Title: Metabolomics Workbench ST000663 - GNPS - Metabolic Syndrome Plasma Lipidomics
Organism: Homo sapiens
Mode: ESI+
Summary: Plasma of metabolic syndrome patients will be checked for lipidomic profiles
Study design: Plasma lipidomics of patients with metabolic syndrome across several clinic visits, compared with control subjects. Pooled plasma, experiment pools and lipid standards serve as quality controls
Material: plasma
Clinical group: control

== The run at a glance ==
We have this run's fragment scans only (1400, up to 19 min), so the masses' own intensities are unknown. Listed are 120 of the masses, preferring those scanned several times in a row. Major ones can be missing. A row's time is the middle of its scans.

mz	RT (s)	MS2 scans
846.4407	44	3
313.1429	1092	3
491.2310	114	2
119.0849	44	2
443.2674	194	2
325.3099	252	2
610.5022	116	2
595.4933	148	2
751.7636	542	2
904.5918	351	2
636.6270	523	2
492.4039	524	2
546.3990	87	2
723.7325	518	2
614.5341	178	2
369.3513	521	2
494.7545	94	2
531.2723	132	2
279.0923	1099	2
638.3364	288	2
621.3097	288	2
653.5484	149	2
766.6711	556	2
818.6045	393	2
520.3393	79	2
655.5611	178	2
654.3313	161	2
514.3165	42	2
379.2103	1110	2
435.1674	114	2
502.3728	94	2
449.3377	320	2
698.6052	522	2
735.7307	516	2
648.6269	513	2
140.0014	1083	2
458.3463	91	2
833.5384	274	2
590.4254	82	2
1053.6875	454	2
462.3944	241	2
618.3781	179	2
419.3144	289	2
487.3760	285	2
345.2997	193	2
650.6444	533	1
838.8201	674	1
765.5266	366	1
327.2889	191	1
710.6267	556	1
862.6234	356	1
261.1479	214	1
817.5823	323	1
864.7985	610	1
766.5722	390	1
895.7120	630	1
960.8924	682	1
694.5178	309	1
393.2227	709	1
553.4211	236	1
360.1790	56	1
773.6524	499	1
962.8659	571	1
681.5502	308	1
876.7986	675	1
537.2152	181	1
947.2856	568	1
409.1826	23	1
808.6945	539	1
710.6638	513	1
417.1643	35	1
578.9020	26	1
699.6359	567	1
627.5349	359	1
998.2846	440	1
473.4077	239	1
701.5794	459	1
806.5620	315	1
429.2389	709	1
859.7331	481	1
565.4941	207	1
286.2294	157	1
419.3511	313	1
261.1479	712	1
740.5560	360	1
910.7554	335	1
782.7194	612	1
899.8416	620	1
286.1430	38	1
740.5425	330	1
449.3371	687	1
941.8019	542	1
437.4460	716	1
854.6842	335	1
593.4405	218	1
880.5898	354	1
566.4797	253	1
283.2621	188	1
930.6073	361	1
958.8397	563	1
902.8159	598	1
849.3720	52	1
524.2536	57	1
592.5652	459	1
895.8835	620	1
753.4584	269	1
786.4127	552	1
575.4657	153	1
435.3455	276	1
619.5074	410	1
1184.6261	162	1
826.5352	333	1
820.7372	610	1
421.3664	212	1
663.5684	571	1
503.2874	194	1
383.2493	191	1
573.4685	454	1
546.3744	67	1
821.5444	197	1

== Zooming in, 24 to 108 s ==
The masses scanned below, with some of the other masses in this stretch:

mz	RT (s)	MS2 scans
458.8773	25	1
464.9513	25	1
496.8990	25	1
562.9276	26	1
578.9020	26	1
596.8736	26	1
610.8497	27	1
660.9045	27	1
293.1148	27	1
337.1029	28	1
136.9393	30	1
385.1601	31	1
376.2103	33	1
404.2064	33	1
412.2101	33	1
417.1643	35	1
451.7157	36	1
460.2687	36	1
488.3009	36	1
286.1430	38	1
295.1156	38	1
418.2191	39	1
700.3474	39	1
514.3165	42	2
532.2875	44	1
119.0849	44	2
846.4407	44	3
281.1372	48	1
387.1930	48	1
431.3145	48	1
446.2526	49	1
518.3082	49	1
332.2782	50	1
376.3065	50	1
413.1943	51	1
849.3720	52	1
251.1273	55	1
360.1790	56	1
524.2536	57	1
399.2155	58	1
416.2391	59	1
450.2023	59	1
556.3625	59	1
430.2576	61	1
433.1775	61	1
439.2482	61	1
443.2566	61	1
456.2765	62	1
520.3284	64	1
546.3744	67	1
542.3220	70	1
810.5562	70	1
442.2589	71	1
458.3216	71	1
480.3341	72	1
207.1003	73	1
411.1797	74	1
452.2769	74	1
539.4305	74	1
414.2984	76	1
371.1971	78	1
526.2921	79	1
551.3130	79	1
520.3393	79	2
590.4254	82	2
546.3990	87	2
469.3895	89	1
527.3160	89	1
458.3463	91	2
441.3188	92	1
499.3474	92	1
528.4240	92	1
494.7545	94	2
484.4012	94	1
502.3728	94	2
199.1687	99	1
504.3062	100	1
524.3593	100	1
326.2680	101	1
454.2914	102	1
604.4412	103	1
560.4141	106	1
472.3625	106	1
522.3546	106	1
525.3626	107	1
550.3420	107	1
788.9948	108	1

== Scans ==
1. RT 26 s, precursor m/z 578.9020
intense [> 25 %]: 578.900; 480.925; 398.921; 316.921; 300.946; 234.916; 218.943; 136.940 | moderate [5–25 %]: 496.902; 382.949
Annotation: Reads as inorganic or metal-containing ion. Estimated probability 0.80.

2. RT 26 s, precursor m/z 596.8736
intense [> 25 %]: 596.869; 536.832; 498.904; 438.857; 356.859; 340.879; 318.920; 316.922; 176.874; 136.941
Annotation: Reads as inorganic or metal-containing ion. This scan alone may not settle the call. Estimated probability 0.78.

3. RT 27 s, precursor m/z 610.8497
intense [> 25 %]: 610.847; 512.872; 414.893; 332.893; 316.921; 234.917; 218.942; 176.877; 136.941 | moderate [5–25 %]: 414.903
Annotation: Reads as inorganic or metal-containing ion. Estimated probability 0.80.

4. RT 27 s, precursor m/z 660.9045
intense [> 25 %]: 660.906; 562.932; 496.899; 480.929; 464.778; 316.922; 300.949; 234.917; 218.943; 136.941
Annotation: Reads as inorganic or metal-containing ion. Estimated probability 0.80.

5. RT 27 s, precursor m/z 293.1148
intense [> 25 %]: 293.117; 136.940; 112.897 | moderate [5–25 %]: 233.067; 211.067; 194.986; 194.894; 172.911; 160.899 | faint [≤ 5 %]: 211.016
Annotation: Reads as inorganic or metal-containing ion. Estimated probability 0.80.

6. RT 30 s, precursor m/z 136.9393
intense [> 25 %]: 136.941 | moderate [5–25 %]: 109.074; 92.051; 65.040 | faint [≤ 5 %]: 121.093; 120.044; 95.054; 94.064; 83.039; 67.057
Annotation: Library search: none. No formula scored well.

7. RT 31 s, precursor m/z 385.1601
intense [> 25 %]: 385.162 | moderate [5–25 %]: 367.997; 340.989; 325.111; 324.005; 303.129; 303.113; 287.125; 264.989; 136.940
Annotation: Best ion formula, uncertain: C20H26NaO6+. This scan alone may not settle the call.

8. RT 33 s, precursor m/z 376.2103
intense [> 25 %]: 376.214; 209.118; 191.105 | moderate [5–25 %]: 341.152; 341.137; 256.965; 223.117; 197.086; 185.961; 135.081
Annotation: Composition C21H30NO5+; not identified further.

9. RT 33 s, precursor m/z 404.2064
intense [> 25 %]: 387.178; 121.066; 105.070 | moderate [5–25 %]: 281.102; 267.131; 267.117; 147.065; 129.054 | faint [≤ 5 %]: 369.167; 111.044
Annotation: Best ion formula, uncertain: C22H30NO6+. This ion alone may not settle the call.

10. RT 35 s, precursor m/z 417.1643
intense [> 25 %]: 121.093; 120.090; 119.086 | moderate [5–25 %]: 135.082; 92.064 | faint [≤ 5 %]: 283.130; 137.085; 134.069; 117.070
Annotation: Best ion formula, uncertain: C17H31NaO8P+. This ion alone may not settle the call. Estimated probability 0.55.
Peak formulas, by exact mass: 119.086 C9H11+

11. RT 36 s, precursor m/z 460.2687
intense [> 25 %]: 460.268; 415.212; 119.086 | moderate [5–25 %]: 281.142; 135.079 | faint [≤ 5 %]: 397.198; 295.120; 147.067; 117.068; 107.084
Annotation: Best ion formula, uncertain: C26H38NO6+. Estimated probability 0.59.
Peak formulas, by exact mass: 119.086 C9H11+; 281.142 C18H19NO2+•; 415.212 C24H31O6+ loss of C2H7N; 460.268 precursor

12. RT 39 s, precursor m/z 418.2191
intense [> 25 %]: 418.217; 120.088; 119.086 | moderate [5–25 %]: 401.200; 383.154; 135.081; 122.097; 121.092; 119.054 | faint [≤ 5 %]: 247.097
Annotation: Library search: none. No formula scored well. Small ions: 135.081 C9H11O+, 122.097 C8H12N+, 119.086 C9H11+.

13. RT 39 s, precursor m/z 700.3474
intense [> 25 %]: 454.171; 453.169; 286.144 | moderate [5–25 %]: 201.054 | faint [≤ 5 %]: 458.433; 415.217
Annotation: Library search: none. Ranked ion formulas (unconfirmed): C34H55NO12P+ 0.12.

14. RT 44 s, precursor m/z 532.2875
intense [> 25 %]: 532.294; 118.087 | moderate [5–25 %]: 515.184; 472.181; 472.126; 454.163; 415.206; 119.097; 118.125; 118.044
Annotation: [M+Na]+ of C27H43NO8; a weak lead is Colforsin daropate, C=CC1(C)CC(=O)C2(O)C(C)(O1)C(OC(C)=O)C(OC(=O)CCN(C)C)C1C(C)(C)CCC(O)C12C or something close to it. Estimated probability 0.58. Class: Prenol lipids.
Peak formulas, by exact mass: 118.087 C5H12NO2+; 532.294 precursor
Possible structures for C27H43NO8 [M+Na]+ (probability): Colforsin daropate, C=CC1(C)CC(=O)C2(O)C(C)(O1)C(OC(C)=O)C(OC(=O)CCN(C)C)C1C(C)(C)CCC(O)C12C, p=34%; not listed, p=66%

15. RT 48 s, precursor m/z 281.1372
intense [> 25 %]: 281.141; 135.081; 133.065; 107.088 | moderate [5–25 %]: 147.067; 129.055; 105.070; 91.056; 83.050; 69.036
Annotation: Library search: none. Ranked ion formulas (unconfirmed): C15H21O5+ 0.32. Small ions: 147.067 C7H7N4+, 129.055 C6H9O3+, 105.070 C8H9+.

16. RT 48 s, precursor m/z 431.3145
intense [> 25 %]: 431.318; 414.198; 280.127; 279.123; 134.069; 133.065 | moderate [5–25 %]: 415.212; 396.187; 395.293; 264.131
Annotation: Best ion formula, uncertain: C27H43O4+. Much of the strong signal is not assigned to this ion.

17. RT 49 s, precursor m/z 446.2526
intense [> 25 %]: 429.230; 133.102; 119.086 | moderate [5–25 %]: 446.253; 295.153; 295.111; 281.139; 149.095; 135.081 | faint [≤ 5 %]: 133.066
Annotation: C25H36NO6+; most likely C25H32O6 as [M+NH4]+. No structure assigned. This scan alone may not settle the call. Estimated probability 0.81.
Peak formulas, by exact mass: 119.086 C9H11+; 133.066 C9H9O+; 133.102 C10H13+; 135.081 C9H11O+; 149.095 C10H13O+; 281.139 C15H21O5+; 429.230 C25H33O6+ loss of NH3; 446.253 precursor
Possible structures for C25H32O6 [M+NH4]+ (probability): Cc1ccc(C2OC(C(O)CO)C3OC(c4ccc(C)c(C)c4)OC(C)C3O2)cc1C, p=11%; Cc1ccc(C2OC3COC(c4ccc(C(C)C)cc4)OC3C(C(O)CO)O2)cc1C, p=7%; Cc1ccc(C2OCC3OC(c4ccc(C(C)C)cc4)OC(C(O)CO)C3O2)cc1C, p=4%; not listed, p=78%

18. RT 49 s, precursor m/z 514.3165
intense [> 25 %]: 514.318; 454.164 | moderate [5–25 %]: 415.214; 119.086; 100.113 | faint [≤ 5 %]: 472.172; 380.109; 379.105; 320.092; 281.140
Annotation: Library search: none. No formula scored well. Small ions: 119.086 C9H11+.

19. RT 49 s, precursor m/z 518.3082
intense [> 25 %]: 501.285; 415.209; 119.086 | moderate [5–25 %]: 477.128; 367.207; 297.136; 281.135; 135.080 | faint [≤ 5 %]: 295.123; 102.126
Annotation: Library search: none. No formula scored well. Precursor loses NH3 to 501.285. Small ions: 119.086 C9H11+.

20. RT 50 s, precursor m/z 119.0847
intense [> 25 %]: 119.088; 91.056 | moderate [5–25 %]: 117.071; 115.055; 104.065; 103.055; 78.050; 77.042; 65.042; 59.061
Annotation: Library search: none. No formula scored well. Small ions: 117.071 C9H9+.

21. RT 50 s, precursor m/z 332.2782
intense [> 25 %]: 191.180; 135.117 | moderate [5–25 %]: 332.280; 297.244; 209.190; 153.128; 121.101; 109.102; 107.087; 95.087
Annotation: C18H38NO4+; most likely C18H34O4 as [M+NH4]+. No structure assigned.

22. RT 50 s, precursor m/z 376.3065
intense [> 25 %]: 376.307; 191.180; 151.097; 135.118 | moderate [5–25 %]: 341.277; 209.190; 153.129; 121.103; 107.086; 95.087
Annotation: Best ion formula, uncertain: C20H42NO5+. Estimated probability 0.75.
Peak formulas, by exact mass: 95.087 C7H11+; 107.086 C8H11+; 135.118 C10H15+; 151.097 C6H15O4+; 191.180 C14H23+; 376.307 precursor

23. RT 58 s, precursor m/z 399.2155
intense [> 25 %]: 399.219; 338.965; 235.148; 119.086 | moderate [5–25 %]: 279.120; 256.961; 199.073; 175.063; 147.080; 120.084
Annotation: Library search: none. No formula scored well. Small ions: 119.086 C9H11+.

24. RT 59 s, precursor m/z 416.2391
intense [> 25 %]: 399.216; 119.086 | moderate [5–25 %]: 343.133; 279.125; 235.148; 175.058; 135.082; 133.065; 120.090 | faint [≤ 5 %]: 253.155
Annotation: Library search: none. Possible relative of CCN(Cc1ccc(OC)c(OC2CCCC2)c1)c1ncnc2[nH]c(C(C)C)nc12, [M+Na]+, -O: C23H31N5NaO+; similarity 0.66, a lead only. No formula scored well. Small ions: 119.086 C9H11+.

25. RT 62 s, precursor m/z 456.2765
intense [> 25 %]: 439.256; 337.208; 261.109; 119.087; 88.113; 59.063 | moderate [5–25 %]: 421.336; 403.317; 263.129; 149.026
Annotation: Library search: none. No formula scored well. Small ions: 119.087 C9H11+, 88.113 C5H14N+.

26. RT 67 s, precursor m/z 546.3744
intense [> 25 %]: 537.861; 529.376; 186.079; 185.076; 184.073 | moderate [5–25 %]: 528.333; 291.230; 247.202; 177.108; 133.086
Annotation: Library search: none. No formula scored well. Small ions: 133.086 C6H13O3+.

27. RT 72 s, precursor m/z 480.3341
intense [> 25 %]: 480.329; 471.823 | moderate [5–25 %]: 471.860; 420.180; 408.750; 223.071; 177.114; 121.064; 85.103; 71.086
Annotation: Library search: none. No formula scored well. Small ions: 71.086 C5H11+.

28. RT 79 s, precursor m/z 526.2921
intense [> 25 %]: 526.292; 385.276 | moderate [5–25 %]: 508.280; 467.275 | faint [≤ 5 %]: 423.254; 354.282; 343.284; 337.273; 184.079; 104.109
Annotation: Composition C27H45NO7P+; not identified further. Estimated probability 0.92. Class: Glycerophospholipids. This scan alone may not settle the call.
Peak formulas, by exact mass: 337.273 C21H37O3+; 343.284 C20H39O4+; 385.276 C25H37O3+; 423.254 C27H35O4+; 526.292 precursor

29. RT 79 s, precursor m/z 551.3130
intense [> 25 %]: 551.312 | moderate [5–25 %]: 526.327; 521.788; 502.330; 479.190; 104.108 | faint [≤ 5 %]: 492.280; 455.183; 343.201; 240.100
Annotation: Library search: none. No formula scored well. Small ions: 104.108 C5H14NO+.

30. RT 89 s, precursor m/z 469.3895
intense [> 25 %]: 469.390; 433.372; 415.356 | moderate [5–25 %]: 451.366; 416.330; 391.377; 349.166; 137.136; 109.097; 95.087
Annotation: Best ion formula, uncertain: C28H53O5+. This scan alone may not settle the call.

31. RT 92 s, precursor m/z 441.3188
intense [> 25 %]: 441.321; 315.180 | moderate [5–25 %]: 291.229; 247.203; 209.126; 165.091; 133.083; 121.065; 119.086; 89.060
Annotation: C25H45O6+; most likely C25H44O6 as [M+H]+. No structure assigned. This scan alone may not settle the call. Estimated probability 0.86.
Peak formulas, by exact mass: 119.086 C9H11+; 121.065 C8H9O+; 165.091 C10H13O2+; 315.180 C16H27O6+; 441.321 precursor
Possible structures for C25H44O6 [M+H]+ (probability): CCCCCCC(C)(C)c1ccc(OCCOCCOCCOCCOCCO)cc1, p=19%; CCCCCCCCCc1ccc(OCCOCCOCCOCCOCCO)cc1, p=18%; not listed, p=63%

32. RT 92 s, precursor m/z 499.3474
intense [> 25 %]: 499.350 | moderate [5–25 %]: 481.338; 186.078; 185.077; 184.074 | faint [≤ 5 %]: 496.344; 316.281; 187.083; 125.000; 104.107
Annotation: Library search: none. No formula scored well. Precursor loses H2O to 481.338. Small ions: 104.107 C5H14NO+.

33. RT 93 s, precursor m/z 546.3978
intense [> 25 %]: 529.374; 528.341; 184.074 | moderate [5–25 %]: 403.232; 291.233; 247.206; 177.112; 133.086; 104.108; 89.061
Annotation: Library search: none. No formula scored well. Precursor loses NH3 to 529.374. Small ions: 133.086 C6H13O3+.

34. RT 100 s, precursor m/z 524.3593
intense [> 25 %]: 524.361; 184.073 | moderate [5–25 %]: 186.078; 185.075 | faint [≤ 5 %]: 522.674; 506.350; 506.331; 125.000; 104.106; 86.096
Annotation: Best ion formula, uncertain: C26H53NO7P+. What was isolated is the M+2 isotope of that ion. Estimated probability 0.86.

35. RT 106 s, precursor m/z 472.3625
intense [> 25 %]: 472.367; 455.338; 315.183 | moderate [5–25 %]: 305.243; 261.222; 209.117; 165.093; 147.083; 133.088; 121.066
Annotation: Best ion formula, uncertain: C26H50NO6+. The call may need more than this one scan. Estimated probability 0.66.
Peak formulas, by exact mass: 209.117 C12H17O3+; 455.338 C26H47O6+ loss of NH3; 472.367 precursor

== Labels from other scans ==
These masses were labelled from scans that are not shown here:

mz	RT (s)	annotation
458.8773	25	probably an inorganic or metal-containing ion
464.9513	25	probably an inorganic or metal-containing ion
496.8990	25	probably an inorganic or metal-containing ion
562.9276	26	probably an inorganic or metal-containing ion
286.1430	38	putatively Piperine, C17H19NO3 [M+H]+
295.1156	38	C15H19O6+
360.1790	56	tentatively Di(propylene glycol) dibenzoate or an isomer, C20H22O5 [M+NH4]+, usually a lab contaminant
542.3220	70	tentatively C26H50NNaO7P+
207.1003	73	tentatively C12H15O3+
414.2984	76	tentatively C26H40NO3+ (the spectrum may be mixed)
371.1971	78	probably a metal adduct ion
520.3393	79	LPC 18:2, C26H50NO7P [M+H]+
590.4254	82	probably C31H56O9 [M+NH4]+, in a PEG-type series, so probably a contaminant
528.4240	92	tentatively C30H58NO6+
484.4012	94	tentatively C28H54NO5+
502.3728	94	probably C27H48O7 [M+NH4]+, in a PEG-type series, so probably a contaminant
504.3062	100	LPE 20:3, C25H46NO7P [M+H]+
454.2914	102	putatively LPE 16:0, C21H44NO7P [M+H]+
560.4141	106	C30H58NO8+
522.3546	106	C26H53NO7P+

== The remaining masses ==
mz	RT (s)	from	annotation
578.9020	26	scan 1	probably an inorganic or metal-containing ion
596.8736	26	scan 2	probably an inorganic or metal-containing ion
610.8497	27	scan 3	probably an inorganic or metal-containing ion
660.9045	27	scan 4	probably an inorganic or metal-containing ion
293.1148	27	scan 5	probably an inorganic or metal-containing ion
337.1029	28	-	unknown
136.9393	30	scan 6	unknown
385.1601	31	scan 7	tentatively C20H26NaO6+
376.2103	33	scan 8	probably C21H30NO5+
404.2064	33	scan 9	tentatively C22H30NO6+
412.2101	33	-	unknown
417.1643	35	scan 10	tentatively C17H31NaO8P+
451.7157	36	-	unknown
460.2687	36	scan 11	tentatively C26H38NO6+
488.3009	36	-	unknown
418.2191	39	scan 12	unknown
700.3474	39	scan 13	unknown
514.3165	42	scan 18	unknown
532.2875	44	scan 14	tentatively Colforsin daropate or an isomer, C27H43NO8 [M+Na]+
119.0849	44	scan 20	unknown
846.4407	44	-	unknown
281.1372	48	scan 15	unknown
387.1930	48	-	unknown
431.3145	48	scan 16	tentatively C27H43O4+ (the spectrum may be mixed)
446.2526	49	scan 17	probably C25H32O6 [M+NH4]+
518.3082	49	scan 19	unknown
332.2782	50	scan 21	probably C18H34O4 [M+NH4]+
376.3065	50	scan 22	tentatively C20H42NO5+
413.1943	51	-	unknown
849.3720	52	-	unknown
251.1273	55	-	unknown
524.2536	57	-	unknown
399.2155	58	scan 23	unknown
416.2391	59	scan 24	unknown
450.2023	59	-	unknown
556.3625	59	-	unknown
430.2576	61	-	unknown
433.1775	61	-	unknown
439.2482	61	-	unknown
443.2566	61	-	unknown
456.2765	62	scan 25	unknown
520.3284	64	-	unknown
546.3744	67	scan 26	unknown
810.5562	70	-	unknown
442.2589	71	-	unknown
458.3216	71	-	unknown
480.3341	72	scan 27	unknown
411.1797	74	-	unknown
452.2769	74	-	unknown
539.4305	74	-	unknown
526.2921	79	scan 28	probably C27H45NO7P+
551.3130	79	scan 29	unknown
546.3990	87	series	probably an ethoxylated polymer, in a series 44.026 Da apart in neutral mass
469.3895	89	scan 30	tentatively C28H53O5+
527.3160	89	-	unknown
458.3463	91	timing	probably [M+NH4]+ of the molecule that gives 441.3188 (C25H44O6)
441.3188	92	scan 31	probably C25H44O6 [M+H]+
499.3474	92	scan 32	unknown
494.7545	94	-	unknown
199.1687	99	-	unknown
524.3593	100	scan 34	perhaps an isotope peak of C26H53NO7P+
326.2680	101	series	probably an ethoxylated polymer, in a series 44.026 Da apart in neutral mass
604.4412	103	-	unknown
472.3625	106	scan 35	tentatively C26H50NO6+
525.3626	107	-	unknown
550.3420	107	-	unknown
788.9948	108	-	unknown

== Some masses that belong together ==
- At 92 s, 2 masses probably come from one molecule, C25H44O6: 441.3188 [M+H]+ and 458.3463 [M+NH4]+.